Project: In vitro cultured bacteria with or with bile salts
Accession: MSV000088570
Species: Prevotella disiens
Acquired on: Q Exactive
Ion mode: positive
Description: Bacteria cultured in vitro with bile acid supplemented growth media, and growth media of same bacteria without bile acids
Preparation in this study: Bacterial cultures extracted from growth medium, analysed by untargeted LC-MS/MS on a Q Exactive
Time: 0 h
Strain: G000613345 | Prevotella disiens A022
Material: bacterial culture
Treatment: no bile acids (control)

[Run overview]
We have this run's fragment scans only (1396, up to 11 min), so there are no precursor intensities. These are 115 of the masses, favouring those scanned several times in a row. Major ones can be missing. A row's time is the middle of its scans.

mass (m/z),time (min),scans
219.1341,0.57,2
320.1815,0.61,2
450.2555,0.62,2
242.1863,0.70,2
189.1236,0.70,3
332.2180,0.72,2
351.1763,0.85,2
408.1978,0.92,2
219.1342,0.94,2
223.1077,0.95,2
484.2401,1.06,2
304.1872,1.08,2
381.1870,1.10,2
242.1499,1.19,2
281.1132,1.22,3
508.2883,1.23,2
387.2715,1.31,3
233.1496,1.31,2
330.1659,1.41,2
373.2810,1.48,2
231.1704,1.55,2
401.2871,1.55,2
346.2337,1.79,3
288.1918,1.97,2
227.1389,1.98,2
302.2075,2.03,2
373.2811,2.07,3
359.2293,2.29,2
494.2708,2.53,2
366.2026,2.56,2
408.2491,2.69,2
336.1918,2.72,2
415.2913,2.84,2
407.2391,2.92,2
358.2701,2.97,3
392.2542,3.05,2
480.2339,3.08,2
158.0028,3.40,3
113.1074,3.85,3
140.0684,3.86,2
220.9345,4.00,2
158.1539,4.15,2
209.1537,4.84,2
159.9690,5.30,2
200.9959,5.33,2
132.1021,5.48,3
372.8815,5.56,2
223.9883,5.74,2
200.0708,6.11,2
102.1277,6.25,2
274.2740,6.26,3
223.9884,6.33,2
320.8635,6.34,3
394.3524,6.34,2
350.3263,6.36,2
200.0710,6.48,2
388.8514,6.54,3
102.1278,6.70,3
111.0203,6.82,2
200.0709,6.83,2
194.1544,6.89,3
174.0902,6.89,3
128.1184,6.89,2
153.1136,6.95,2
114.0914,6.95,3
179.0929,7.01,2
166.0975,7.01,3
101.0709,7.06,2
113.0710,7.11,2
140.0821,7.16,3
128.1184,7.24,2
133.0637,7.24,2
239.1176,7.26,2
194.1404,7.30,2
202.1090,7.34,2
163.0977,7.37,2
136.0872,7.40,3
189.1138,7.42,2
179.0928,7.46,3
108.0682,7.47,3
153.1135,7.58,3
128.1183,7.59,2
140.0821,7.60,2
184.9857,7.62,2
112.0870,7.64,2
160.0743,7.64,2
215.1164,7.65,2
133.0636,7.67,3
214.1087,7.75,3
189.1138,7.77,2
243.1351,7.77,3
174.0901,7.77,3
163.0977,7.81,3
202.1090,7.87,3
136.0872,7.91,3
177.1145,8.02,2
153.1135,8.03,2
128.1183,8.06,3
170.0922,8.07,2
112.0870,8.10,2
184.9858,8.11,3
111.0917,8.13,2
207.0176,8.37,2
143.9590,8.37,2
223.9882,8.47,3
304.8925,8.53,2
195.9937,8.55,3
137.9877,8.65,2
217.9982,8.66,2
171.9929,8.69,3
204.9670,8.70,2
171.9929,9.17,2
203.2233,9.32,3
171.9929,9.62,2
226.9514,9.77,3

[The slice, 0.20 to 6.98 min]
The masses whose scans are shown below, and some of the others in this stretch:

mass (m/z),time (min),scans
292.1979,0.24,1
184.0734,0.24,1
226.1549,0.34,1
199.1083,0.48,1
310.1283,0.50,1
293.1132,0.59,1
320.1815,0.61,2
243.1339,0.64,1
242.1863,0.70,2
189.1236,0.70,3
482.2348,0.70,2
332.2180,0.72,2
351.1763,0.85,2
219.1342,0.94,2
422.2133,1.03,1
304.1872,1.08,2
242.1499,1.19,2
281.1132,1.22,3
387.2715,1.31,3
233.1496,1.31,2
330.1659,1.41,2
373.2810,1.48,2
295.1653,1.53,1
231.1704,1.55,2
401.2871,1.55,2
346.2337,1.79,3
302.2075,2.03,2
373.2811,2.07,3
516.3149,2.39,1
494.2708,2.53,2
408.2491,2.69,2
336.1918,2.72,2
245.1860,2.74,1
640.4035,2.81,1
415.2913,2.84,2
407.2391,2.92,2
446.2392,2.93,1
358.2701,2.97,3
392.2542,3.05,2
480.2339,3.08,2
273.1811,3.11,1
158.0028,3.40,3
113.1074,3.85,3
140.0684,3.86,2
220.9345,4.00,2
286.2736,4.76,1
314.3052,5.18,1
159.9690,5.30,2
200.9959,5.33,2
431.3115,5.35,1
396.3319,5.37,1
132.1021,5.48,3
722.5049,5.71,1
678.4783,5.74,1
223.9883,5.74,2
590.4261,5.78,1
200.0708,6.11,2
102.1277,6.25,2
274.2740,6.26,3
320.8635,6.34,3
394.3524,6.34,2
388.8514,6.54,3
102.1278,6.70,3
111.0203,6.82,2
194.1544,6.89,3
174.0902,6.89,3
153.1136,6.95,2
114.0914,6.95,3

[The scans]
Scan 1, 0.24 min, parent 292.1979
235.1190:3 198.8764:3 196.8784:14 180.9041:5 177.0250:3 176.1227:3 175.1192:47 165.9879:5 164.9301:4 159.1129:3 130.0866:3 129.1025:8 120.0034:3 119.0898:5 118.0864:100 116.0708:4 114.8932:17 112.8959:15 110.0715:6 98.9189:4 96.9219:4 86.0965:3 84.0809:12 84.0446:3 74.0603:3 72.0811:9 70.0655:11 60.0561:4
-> Composition C11H26N5O4+; not identified further. Another ion of the same compound would help confirm this.
Peak formulas, by exact mass:
- 70.0655 = C4H8N+
- 72.0811 = C4H10N+
- 84.0809 = C5H10N+
- 110.0715 = C5H8N3+
- 118.0864 = C5H12NO2+
- 129.1025 = C6H13N2O+
- 175.1192 = C6H15N4O2+

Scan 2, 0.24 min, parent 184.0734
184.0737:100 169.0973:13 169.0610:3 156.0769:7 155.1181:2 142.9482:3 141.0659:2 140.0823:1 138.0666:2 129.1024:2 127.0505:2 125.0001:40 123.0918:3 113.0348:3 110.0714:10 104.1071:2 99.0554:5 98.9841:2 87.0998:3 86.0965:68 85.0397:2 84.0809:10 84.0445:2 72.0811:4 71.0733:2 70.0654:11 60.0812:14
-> C5H15NO4P, [M]+: Phosphocholine or an isomer (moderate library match). OP(=O)(O)OCC[N+](C)(C)C.
Peak formulas, by exact mass:
- 60.0812 = C3H10N+
- 86.0965 = C5H12N+
- 98.9841 = H4O4P+
- 104.1071 = C5H14NO+
- 125.0001 = C2H6O4P+
- 184.0737 = C5H15NO4P+ precursor

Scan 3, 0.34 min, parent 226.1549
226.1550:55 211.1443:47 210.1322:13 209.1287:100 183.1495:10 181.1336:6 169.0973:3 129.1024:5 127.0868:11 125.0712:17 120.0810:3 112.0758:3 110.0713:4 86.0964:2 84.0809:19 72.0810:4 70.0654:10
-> Composition C11H20N3O2+; not identified further.
Structure candidates for C11H19N3O2 [M+H]+, most likely first:
- NCCCCC1NC(=O)C2CCCN2C1=O 0.17
- other 0.83
Peak formulas, by exact mass:
- 70.0654 = C4H8N+
- 72.0810 = C4H10N+
- 84.0809 = C5H10N+
- 125.0712 = C6H9N2O+
- 127.0868 = C6H11N2O+
- 129.1024 = C6H13N2O+
- 181.1336 = C10H17N2O+
- 183.1495 = C10H19N2O+
- 209.1287 = C11H17N2O2+
- 226.1550 = C11H20N3O2+ precursor

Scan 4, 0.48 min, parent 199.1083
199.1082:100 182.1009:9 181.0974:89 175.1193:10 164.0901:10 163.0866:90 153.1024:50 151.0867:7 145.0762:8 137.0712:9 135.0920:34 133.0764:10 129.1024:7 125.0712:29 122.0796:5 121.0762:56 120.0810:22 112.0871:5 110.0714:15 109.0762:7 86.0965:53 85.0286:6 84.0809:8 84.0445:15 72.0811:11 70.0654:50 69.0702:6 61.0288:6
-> Ion C9H15N2O3+, likely [M+H]+ of C9H14N2O3; structure open.
Structure candidates for C9H14N2O3 [M+H]+, most likely first:
- 2-Methyl-3-(2',3',4'-trihydroxybutyl)pyrazine, Cc1nccnc1CC(O)C(O)CO 0.26
- 4-(6-methylpyrazin-2-yl)butane-1,2,3-triol, Cc1cncc(CC(O)C(O)CO)n1 0.22
- other 0.52
Peak formulas, by exact mass:
- 61.0288 = C2H5O2+
- 69.0702 = C5H9+
- 70.0654 = C4H8N+
- 72.0811 = C4H10N+
- 84.0445 = C4H6NO+
- 84.0809 = C5H10N+
- 85.0286 = C4H5O2+
- 86.0965 = C5H12N+
- 109.0762 = C6H9N2+
- 120.0810 = C8H10N+
- 121.0762 = C7H9N2+
- 125.0712 = C6H9N2O+
- 129.1024 = C6H13N2O+
- 133.0764 = C8H9N2+
- 135.0920 = C8H11N2+
- 137.0712 = C7H9N2O+
- 145.0762 = C9H9N2+
- 151.0867 = C8H11N2O+
- 153.1024 = C8H13N2O+
- 163.0866 = C9H11N2O+
- 181.0974 = C9H13N2O2+
- 199.1082 = C9H15N2O3+ precursor

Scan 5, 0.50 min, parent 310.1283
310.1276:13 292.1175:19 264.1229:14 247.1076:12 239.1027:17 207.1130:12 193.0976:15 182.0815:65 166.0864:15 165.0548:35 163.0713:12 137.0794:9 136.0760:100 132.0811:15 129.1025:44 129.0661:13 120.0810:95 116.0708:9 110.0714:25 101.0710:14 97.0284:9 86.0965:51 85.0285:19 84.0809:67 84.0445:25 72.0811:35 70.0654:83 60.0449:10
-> Ion formula probably C15H20NO6+.
Peak formulas, by exact mass:
- 60.0449 = C2H6NO+
- 70.0654 = C4H8N+
- 72.0811 = C4H10N+
- 84.0445 = C4H6NO+
- 84.0809 = C5H10N+
- 85.0285 = C4H5O2+
- 86.0965 = C5H12N+
- 97.0284 = C5H5O2+
- 116.0708 = C5H10NO2+
- 120.0810 = C8H10N+
- 132.0811 = C9H10N+
- 136.0760 = C8H10NO+
- 165.0548 = C9H9O3+
- 166.0864 = C9H12NO2+
- 182.0815 = C9H12NO3+
- 264.1229 = C14H18NO4+
- 292.1175 = C15H18NO5+
- 310.1276 = C15H20NO6+ precursor

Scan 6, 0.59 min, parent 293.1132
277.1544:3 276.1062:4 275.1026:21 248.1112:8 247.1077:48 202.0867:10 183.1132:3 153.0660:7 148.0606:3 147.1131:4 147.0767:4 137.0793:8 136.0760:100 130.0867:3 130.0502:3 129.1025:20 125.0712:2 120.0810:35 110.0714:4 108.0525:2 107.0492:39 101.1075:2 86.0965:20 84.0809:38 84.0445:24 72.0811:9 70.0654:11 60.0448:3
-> Composition C14H17N2O5+; not identified further. Class: Carboxylic acids and derivatives.
Peak formulas, by exact mass:
- 70.0654 = C4H8N+
- 72.0811 = C4H10N+
- 84.0445 = C4H6NO+
- 84.0809 = C5H10N+
- 86.0965 = C5H12N+
- 107.0492 = C7H7O+
- 120.0810 = C8H10N+
- 129.1025 = C6H13N2O+
- 136.0760 = C8H10NO+
- 153.0660 = C7H9N2O2+
- 202.0867 = C12H12NO2+
- 247.1077 = C13H15N2O3+
- 275.1026 = C14H15N2O4+

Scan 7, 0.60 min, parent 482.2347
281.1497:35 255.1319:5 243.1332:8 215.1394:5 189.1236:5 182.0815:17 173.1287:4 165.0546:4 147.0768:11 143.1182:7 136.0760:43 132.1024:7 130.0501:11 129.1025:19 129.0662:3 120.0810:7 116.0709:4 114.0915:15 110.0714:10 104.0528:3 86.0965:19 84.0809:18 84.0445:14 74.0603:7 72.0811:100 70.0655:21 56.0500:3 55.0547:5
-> Fragments with one fitting formula: 147.0768 C5H11N2O3+, 143.1182 C7H15N2O+, 136.0760 C8H10NO+, 132.1024 C6H14NO2+, 130.0501 C5H8NO3+, 129.1025 C6H13N2O+, 120.0810 C8H10N+, 114.0915 C6H12NO+, 110.0714 C5H8N3+, 86.0965 C5H12N+, 84.0809 C5H10N+, 84.0445 C4H6NO+, 74.0603 C3H8NO+, 72.0811 C4H10N+, 70.0655 C4H8N+. Commonly read as 136.0760 (tyrosine immonium), 86.0965 (leucine or isoleucine immonium), 84.0809 (lysine or pipecolate immonium), though other structures fit. No confident formula. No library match.

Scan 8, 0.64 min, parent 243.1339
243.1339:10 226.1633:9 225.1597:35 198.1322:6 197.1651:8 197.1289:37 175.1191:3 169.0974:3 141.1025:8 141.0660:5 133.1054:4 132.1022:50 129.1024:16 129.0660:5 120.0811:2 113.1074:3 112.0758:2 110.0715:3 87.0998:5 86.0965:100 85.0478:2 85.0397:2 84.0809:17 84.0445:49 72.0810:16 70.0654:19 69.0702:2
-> Composition C11H19N2O4+; not identified further.
Peak formulas, by exact mass:
- 70.0654 = C4H8N+
- 72.0810 = C4H10N+
- 84.0445 = C4H6NO+
- 84.0809 = C5H10N+
- 86.0965 = C5H12N+
- 129.0660 = C5H9N2O2+
- 129.1024 = C6H13N2O+
- 132.1022 = C6H14NO2+
- 141.0660 = C6H9N2O2+
- 141.1025 = C7H13N2O+
- 197.1289 = C10H17N2O2+
- 243.1339 = C11H19N2O4+ precursor

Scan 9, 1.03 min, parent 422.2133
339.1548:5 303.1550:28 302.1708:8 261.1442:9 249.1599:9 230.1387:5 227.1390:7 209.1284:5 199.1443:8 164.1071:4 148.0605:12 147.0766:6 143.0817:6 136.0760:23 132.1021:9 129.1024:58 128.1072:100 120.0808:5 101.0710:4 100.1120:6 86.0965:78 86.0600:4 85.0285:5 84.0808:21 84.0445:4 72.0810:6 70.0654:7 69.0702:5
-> Composition C17H32N3O9+; not identified further. Another ion of the same compound would help confirm this.
Peak formulas, by exact mass:
- 69.0702 = C5H9+
- 70.0654 = C4H8N+
- 72.0810 = C4H10N+
- 84.0445 = C4H6NO+
- 84.0808 = C5H10N+
- 85.0285 = C4H5O2+
- 86.0965 = C5H12N+
- 100.1120 = C6H14N+
- 101.0710 = C4H9N2O+
- 120.0808 = C8H10N+
- 128.1072 = C7H14NO+
- 129.1024 = C6H13N2O+
- 132.1021 = C6H14NO2+
- 136.0760 = C8H10NO+
- 143.0817 = C6H11N2O2+
- 147.0766 = C5H11N2O3+
- 148.0605 = C5H10NO4+
- 164.1071 = C10H14NO+
- 199.1443 = C10H19N2O2+
- 209.1284 = C11H17N2O2+
- 227.1390 = C11H19N2O3+
- 230.1387 = C11H20NO4+
- 249.1599 = C14H21N2O2+
- 261.1442 = C11H21N2O5+
- 302.1708 = C13H24N3O5+
- 303.1550 = C13H23N2O6+
- 339.1548 = C16H23N2O6+

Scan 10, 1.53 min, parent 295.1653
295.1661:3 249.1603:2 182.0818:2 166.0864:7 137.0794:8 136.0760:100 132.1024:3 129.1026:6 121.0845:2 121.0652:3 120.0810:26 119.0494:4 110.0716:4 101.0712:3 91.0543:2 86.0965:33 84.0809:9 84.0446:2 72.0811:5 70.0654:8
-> [M+H]+ of C15H22N2O4: H-Tyr-Ile-OH, CCC(C)C(NC(=O)C(N)Cc1ccc(O)cc1)C(=O)O, or an isomer much like it.
Structure candidates for C15H22N2O4 [M+H]+, most likely first:
- H-Tyr-Ile-OH, CCC(C)C(NC(=O)C(N)Cc1ccc(O)cc1)C(=O)O 0.12
- H-Tyr-Leu-OH, CC(C)CC(NC(=O)C(N)Cc1ccc(O)cc1)C(=O)O 0.09
- other 0.79
Peak formulas, by exact mass:
- 70.0654 = C4H8N+
- 72.0811 = C4H10N+
- 84.0809 = C5H10N+
- 86.0965 = C5H12N+
- 119.0494 = C8H7O+
- 120.0810 = C8H10N+
- 129.1026 = C6H13N2O+
- 136.0760 = C8H10NO+
- 166.0864 = C9H12NO2+
- 295.1661 = C15H23N2O4+ precursor

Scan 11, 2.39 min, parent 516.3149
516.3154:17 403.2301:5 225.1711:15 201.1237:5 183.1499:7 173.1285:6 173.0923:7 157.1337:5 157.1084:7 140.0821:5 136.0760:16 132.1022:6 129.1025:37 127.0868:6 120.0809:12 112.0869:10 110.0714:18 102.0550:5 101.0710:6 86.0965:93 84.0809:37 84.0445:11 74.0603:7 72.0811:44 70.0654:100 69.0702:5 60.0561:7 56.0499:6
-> Fragments with one fitting formula: 173.1285 C8H17N2O2+, 173.0923 C7H13N2O3+, 157.1084 C6H13N4O+, 136.0760 C8H10NO+, 132.1022 C6H14NO2+, 129.1025 C6H13N2O+, 127.0868 C6H11N2O+, 120.0809 C8H10N+, 112.0869 C5H10N3+, 110.0714 C5H8N3+, 102.0550 C4H8NO2+, 101.0710 C4H9N2O+, 86.0965 C5H12N+, 84.0809 C5H10N+, 84.0445 C4H6NO+, 74.0603 C3H8NO+, 72.0811 C4H10N+, 70.0654 C4H8N+, 56.0499 C3H6N+. Commonly read as 136.0760 (tyrosine immonium), 110.0714 (histidine immonium), 86.0965 (leucine or isoleucine immonium), though other structures fit. No confident formula. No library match.

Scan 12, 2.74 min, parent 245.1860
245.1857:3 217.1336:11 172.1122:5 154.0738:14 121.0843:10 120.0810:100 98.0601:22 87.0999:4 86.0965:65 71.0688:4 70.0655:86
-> Ion C12H25N2O3+, likely [M+H]+ of C12H24N2O3; structure open.
Structure candidates for C12H24N2O3 [M+H]+, most likely first:
- Isoleucylisoleucine, CCC(C)C(N)C(=O)NC(C(=O)O)C(C)CC 0.08
- H-Leu-Ile-OH, CCC(C)C(NC(=O)C(N)CC(C)C)C(=O)O 0.06
- Leucylleucine, CC(C)CC(N)C(=O)NC(CC(C)C)C(=O)O 0.05
- H-Ile-Leu-OH, CCC(C)C(N)C(=O)NC(CC(C)C)C(=O)O 0.04
- other 0.77
Peak formulas, by exact mass:
- 70.0655 = C4H8N+
- 86.0965 = C5H12N+
- 98.0601 = C5H8NO+
- 120.0810 = C8H10N+
- 245.1857 = C12H25N2O3+ precursor

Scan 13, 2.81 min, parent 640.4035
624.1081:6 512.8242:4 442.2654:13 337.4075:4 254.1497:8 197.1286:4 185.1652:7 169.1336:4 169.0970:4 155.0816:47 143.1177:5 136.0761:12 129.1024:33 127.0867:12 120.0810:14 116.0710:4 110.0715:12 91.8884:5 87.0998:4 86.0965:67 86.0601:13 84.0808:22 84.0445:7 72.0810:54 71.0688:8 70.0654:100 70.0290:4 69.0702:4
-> Fragments with one fitting formula: 155.0816 C7H11N2O2+, 136.0761 C8H10NO+, 129.1024 C6H13N2O+, 127.0867 C6H11N2O+, 120.0810 C8H10N+, 110.0715 C5H8N3+, 86.0965 C5H12N+, 86.0601 C4H8NO+, 84.0808 C5H10N+, 84.0445 C4H6NO+, 72.0810 C4H10N+, 70.0654 C4H8N+. Commonly read as 86.0965 (leucine or isoleucine immonium), 84.0808 (lysine or pipecolate immonium), 70.0654 (proline immonium), though other structures fit. Tentative formulas, best first: C30H54N7O8+ 0.15. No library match.

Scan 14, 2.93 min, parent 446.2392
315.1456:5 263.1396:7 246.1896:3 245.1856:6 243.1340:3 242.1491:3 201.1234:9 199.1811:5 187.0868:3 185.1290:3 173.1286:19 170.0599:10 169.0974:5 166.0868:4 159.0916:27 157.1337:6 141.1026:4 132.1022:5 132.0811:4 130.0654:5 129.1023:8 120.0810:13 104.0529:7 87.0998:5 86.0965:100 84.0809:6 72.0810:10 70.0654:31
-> Ion formula probably C22H32N5O5+.
Peak formulas, by exact mass:
- 70.0654 = C4H8N+
- 72.0810 = C4H10N+
- 84.0809 = C5H10N+
- 86.0965 = C5H12N+
- 120.0810 = C8H10N+
- 129.1023 = C6H13N2O+
- 130.0654 = C9H8N+
- 132.1022 = C6H14NO2+
- 157.1337 = C8H17N2O+
- 159.0916 = C10H11N2+
- 169.0974 = C8H13N2O2+
- 170.0599 = C11H8NO+
- 173.1286 = C8H17N2O2+
- 199.1811 = C11H23N2O+
- 201.1234 = C9H17N2O3+
- 245.1856 = C12H25N2O3+
- 263.1396 = C14H19N2O3+
- 315.1456 = C16H19N4O3+

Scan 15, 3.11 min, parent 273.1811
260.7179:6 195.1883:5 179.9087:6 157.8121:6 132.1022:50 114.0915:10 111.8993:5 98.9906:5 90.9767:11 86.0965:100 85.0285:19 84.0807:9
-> Ion C13H25N2O4+, likely [M+H]+ of C13H24N2O4; structure open.
Peak formulas, by exact mass:
- 84.0807 = C5H10N+
- 85.0285 = C4H5O2+
- 86.0965 = C5H12N+
- 114.0915 = C6H12NO+
- 132.1022 = C6H14NO2+

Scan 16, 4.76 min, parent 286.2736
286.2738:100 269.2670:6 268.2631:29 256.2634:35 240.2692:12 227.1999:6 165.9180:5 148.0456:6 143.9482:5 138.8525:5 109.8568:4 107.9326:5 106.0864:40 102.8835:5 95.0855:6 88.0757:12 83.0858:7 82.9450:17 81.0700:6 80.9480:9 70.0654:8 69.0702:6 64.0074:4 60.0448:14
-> Composition C17H36NO2+; not identified further. A better scan would help confirm this.
Peak formulas, by exact mass:
- 60.0448 = C2H6NO+
- 69.0702 = C5H9+
- 70.0654 = C4H8N+
- 81.0700 = C6H9+
- 83.0858 = C6H11+
- 88.0757 = C4H10NO+
- 95.0855 = C7H11+
- 106.0864 = C4H12NO2+
- 227.1999 = C14H27O2+
- 240.2692 = C16H34N+
- 256.2634 = C16H34NO+
- 268.2631 = C17H34NO+
- 286.2738 = C17H36NO2+ precursor

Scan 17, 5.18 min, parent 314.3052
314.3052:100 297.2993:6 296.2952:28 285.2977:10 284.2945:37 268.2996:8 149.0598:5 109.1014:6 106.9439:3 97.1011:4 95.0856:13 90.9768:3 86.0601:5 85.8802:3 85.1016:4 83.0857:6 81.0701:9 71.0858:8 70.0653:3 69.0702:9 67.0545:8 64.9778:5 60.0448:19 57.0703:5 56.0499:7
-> Composition C19H40NO2+; not identified further.
Structure candidates for C19H39NO2 [M+H]+, most likely first:
- 2-amino-1-hydroxynonadecan-3-one, CCCCCCCCCCCCCCCCC(=O)C(N)CO 0.10
- other 0.90
Peak formulas, by exact mass:
- 56.0499 = C3H6N+
- 57.0703 = C4H9+
- 60.0448 = C2H6NO+
- 67.0545 = C5H7+
- 69.0702 = C5H9+
- 70.0653 = C4H8N+
- 71.0858 = C5H11+
- 81.0701 = C6H9+
- 83.0857 = C6H11+
- 85.1016 = C6H13+
- 86.0601 = C4H8NO+
- 95.0856 = C7H11+
- 97.1011 = C7H13+
- 109.1014 = C8H13+
- 268.2996 = C18H38N+
- 284.2945 = C18H38NO+
- 296.2952 = C19H38NO+
- 314.3052 = C19H40NO2+ precursor

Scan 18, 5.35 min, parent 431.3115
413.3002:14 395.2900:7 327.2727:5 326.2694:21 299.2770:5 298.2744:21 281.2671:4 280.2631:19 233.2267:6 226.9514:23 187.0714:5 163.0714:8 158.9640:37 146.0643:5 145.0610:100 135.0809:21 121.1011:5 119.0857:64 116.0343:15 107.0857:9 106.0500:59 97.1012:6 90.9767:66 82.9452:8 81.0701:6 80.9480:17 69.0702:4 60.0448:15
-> Ion C22H43N2O6+, likely [M+H]+ of C22H42N2O6; structure open.
Structure candidates for C22H42N2O6 [M+H]+, most likely first:
- N-3-hydroxy-13-methyl-hexadecanoyl glycyl-serine, CC(C)CCCCCCCCCCCC(O)CC(=O)NCC(=O)NC(CO)C(=O)O 0.28
- CCCCCCCCCCCCCCC(O)CC(=O)NCC(=O)NC(CO)C(=O)O (in silico) 0.03
- other 0.69
Peak formulas, by exact mass:
- 60.0448 = C2H6NO+
- 69.0702 = C5H9+
- 81.0701 = C6H9+
- 97.1012 = C7H13+
- 106.0500 = C3H8NO3+
- 107.0857 = C8H11+
- 116.0343 = C4H6NO3+
- 119.0857 = C9H11+
- 121.1011 = C9H13+
- 135.0809 = C9H11O+
- 145.0610 = C5H9N2O3+
- 163.0714 = C5H11N2O4+
- 187.0714 = C7H11N2O4+
- 233.2267 = C17H29+
- 280.2631 = C18H34NO+
- 298.2744 = C18H36NO2+
- 326.2694 = C19H36NO3+
- 395.2900 = C22H39N2O4+
- 413.3002 = C22H41N2O5+

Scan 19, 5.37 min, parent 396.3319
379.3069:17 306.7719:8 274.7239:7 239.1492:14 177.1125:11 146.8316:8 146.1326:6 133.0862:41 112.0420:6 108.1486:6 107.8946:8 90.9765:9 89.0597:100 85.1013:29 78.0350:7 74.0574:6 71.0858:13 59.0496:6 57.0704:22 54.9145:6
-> Ion C20H46NO6+, likely [M+NH4]+ of C20H42O6; structure open. Class: Organooxygen compounds.
Structure candidates for C20H42O6 [M+NH4]+, most likely first:
- 2-[2-[2-[2-(2-decoxyethoxy)ethoxy]ethoxy]ethoxy]ethanol, CCCCCCCCCCOCCOCCOCCOCCOCCO 0.52
- CCCCC(C)CCCCOCCOCCOCCOCCOCCO 0.06
- CCCCCCC(C)CCOCCOCCOCCOCCOCCO 0.05
- CC(C)CCCCCCCOCCOCCOCCOCCOCCO 0.04
- CCCCCC(C)CCCOCCOCCOCCOCCOCCO 0.04
- other 0.29
Peak formulas, by exact mass:
- 57.0704 = C4H9+
- 59.0496 = C3H7O+
- 71.0858 = C5H11+
- 85.1013 = C6H13+
- 89.0597 = C4H9O2+
- 133.0862 = C6H13O3+
- 177.1125 = C8H17O4+
- 239.1492 = C10H23O6+
- 379.3069 = C20H43O6+

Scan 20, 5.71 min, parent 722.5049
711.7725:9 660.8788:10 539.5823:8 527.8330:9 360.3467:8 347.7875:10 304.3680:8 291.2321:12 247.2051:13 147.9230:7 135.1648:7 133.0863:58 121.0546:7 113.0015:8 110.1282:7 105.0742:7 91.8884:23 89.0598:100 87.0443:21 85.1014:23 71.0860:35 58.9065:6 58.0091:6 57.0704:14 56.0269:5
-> [M+NH4]+ of C37H68O12; a weak lead is CCCCCCCCCc1ccc(OCCOCCOCCOCCOCCOCCOCCOCCOCCOCCOCCO)cc1 or something close to it.
Structure candidates for C37H68O12 [M+NH4]+, most likely first:
- CCCCCCCCCc1ccc(OCCOCCOCCOCCOCCOCCOCCOCCOCCOCCOCCO)cc1 0.37
- CCCCCCC(C)(C)c1ccc(OCCOCCOCCOCCOCCOCCOCCOCCOCCOCCOCCO)cc1 0.11
- CCC(C)CCC(CC)c1ccc(OCCOCCOCCOCCOCCOCCOCCOCCOCCOCCOCCO)cc1 0.06
- other 0.46
Peak formulas, by exact mass:
- 57.0704 = C4H9+
- 71.0860 = C5H11+
- 85.1014 = C6H13+
- 87.0443 = C4H7O2+
- 89.0598 = C4H9O2+
- 133.0863 = C6H13O3+
- 247.2051 = C17H27O+
- 291.2321 = C19H31O2+
- 360.3467 = C21H46NO3+

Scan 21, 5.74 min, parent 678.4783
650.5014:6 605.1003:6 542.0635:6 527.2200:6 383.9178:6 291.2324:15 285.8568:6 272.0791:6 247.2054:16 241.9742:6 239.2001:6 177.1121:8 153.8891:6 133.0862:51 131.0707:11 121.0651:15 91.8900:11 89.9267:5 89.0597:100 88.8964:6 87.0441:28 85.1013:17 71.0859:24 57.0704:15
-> Ion C35H68NO11+, likely [M+NH4]+ of C35H64O11; structure open.
Structure candidates for C35H64O11 [M+NH4]+, most likely first:
- CCCCCCCCCc1ccc(OCCOCCOCCOCCOCCOCCOCCOCCOCCOCCO)cc1 0.29
- CCCCCCC(C)(C)c1ccc(OCCOCCOCCOCCOCCOCCOCCOCCOCCOCCO)cc1 0.14
- CC(C)C(C)CC(C)(C)c1ccc(OCCOCCOCCOCCOCCOCCOCCOCCOCCOCCO)cc1 0.06
- CC(C)CCCCCCc1ccc(OCCOCCOCCOCCOCCOCCOCCOCCOCCOCCO)cc1 0.03
- other 0.48
Peak formulas, by exact mass:
- 57.0704 = C4H9+
- 71.0859 = C5H11+
- 85.1013 = C6H13+
- 87.0441 = C4H7O2+
- 89.0597 = C4H9O2+
- 121.0651 = C8H9O+
- 131.0707 = C6H11O3+
- 133.0862 = C6H13O3+
- 177.1121 = C8H17O4+
- 239.2001 = C15H27O2+
- 247.2054 = C17H27O+
- 291.2324 = C19H31O2+

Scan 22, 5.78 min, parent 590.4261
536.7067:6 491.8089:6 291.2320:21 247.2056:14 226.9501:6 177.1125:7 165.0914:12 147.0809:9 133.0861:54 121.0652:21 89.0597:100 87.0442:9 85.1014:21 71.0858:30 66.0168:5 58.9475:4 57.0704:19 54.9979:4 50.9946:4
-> [M+NH4]+ of C31H56O9; a weak lead is CCCCCCCCCc1ccc(OCCOCCOCCOCCOCCOCCOCCOCCO)cc1 or something close to it.
Structure candidates for C31H56O9 [M+NH4]+, most likely first:
- CCCCCCCCCc1ccc(OCCOCCOCCOCCOCCOCCOCCOCCO)cc1 0.42
- CCCCCCC(C)(C)c1ccc(OCCOCCOCCOCCOCCOCCOCCOCCO)cc1 0.07
- CCC(C)CCC(CC)c1ccc(OCCOCCOCCOCCOCCOCCOCCOCCO)cc1 0.03
- other 0.48
Peak formulas, by exact mass:
- 57.0704 = C4H9+
- 71.0858 = C5H11+
- 85.1014 = C6H13+
- 87.0442 = C4H7O2+
- 121.0652 = C8H9O+
- 147.0809 = C10H11O+
- 165.0914 = C10H13O2+
- 247.2056 = C17H27O+
- 291.2320 = C19H31O2+

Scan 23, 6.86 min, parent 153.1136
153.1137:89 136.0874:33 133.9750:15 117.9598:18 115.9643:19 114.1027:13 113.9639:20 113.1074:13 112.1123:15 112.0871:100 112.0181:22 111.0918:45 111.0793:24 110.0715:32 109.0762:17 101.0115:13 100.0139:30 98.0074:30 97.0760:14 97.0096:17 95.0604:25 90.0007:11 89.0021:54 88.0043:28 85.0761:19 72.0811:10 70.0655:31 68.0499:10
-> Composition C7H13N4+; not identified further. A better scan would help confirm this.
Peak formulas, by exact mass:
- 68.0499 = C4H6N+
- 70.0655 = C4H8N+
- 72.0811 = C4H10N+
- 85.0761 = C4H9N2+
- 95.0604 = C5H7N2+
- 97.0760 = C5H9N2+
- 109.0762 = C6H9N2+
- 110.0715 = C5H8N3+
- 111.0918 = C6H11N2+
- 112.0871 = C5H10N3+
- 113.1074 = C6H13N2+
- 114.1027 = C5H12N3+
- 136.0874 = C7H10N3+
- 153.1137 = C7H13N4+ precursor

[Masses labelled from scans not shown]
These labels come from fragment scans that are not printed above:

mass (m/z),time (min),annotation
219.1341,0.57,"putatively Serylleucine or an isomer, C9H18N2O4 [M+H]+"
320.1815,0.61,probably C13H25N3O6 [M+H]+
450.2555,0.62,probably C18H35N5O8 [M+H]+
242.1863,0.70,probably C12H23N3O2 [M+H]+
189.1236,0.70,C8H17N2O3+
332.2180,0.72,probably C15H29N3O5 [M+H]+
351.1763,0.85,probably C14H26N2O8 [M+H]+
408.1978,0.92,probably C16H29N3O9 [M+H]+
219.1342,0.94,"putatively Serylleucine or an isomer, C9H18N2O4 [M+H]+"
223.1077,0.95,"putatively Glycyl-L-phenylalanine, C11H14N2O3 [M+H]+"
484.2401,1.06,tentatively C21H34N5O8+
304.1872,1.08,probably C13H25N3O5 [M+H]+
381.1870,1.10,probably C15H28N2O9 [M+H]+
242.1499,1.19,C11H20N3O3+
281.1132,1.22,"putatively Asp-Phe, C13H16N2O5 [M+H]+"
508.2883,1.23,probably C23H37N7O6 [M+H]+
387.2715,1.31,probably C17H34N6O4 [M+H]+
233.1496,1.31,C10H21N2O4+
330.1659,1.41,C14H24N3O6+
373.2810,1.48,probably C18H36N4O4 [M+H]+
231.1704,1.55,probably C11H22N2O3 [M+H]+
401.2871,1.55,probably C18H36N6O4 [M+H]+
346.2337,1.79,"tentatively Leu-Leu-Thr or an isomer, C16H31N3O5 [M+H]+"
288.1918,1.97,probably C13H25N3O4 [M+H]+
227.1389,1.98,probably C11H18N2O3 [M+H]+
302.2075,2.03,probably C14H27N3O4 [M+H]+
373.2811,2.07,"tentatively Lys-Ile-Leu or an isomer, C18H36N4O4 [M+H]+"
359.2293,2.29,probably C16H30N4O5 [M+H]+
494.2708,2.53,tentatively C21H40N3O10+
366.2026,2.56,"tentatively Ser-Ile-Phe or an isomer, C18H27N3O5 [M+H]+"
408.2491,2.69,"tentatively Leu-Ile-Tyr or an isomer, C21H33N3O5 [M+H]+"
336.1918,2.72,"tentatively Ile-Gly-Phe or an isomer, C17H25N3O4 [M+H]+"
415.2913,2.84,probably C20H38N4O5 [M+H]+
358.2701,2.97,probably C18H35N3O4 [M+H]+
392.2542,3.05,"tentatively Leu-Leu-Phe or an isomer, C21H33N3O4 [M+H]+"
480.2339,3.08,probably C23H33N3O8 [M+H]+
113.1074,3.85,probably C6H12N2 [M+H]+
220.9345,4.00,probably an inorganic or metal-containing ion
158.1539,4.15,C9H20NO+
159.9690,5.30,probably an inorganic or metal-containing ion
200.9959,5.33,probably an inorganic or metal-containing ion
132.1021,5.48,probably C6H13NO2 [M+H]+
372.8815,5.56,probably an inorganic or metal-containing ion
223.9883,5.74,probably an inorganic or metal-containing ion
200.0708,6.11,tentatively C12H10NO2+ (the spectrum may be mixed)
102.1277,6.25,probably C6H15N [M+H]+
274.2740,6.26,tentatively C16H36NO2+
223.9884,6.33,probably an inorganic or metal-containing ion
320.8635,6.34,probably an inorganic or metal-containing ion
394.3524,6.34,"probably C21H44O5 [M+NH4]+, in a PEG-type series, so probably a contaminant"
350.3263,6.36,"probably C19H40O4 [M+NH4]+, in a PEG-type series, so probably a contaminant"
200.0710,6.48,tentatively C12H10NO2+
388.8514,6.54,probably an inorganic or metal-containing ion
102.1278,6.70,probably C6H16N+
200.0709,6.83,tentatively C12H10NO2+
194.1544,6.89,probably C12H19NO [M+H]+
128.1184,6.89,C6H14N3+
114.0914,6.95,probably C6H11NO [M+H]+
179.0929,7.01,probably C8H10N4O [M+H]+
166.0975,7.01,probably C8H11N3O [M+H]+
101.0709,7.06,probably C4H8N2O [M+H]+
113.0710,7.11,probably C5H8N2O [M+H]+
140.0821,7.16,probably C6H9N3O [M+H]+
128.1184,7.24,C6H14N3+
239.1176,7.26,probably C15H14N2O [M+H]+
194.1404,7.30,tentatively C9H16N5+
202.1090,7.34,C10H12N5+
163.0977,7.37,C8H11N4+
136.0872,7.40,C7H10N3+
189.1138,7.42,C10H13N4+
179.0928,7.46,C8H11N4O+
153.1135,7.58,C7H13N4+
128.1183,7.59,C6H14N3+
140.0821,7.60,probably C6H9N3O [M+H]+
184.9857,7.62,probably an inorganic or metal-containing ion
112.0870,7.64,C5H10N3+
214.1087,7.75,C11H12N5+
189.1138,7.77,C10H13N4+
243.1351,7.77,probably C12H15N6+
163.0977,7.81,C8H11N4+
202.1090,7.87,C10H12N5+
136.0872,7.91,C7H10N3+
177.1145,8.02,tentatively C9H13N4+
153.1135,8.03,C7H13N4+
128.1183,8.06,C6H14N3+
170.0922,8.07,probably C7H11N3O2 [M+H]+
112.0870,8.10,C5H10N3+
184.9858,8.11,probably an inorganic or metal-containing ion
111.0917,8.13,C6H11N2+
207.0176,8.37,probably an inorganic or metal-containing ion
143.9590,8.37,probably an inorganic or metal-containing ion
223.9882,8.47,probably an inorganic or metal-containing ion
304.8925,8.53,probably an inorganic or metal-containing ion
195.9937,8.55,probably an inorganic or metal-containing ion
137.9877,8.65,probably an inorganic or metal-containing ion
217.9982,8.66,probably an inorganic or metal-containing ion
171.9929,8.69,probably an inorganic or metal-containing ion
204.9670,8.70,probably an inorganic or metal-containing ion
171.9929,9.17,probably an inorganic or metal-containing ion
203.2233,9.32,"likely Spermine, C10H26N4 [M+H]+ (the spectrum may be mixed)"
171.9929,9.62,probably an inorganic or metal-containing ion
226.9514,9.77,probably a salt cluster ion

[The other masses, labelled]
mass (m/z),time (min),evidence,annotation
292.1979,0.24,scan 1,probably C11H26N5O4+
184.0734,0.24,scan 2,"tentatively Phosphocholine or an isomer, C5H15NO4P [M]+"
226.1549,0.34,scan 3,C11H20N3O2+
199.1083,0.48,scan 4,probably C9H14N2O3 [M+H]+
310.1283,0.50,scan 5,tentatively C15H20NO6+
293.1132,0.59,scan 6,C14H17N2O5+
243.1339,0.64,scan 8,C11H19N2O4+
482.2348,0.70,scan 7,not assigned
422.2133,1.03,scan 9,probably C17H32N3O9+
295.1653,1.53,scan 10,"H-Tyr-Ile-OH or an isomer, C15H22N2O4 [M+H]+"
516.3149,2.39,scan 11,not assigned
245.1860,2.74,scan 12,probably C12H24N2O3 [M+H]+
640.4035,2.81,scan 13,not assigned
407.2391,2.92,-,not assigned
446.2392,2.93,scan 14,tentatively C22H32N5O5+
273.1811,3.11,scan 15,probably C13H24N2O4 [M+H]+
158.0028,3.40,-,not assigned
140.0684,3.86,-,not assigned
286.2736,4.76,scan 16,probably C17H36NO2+
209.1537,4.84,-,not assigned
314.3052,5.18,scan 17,C19H40NO2+
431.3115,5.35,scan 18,probably C22H42N2O6 [M+H]+
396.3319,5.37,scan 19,probably C20H42O6 [M+NH4]+
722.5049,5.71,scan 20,"tentatively CCCCCCCCCc1ccc(OCCOCCOCCOCCOCCOCCOCCOCCOCCOCCOCCO)cc1 or an isomer, C37H68O12 [M+NH4]+, usually a lab contaminant"
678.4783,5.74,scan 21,probably C35H64O11 [M+NH4]+
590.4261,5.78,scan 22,"tentatively CCCCCCCCCc1ccc(OCCOCCOCCOCCOCCOCCOCCOCCO)cc1 or an isomer, C31H56O9 [M+NH4]+, usually a lab contaminant"
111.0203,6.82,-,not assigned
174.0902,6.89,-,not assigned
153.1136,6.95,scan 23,probably C7H13N4+
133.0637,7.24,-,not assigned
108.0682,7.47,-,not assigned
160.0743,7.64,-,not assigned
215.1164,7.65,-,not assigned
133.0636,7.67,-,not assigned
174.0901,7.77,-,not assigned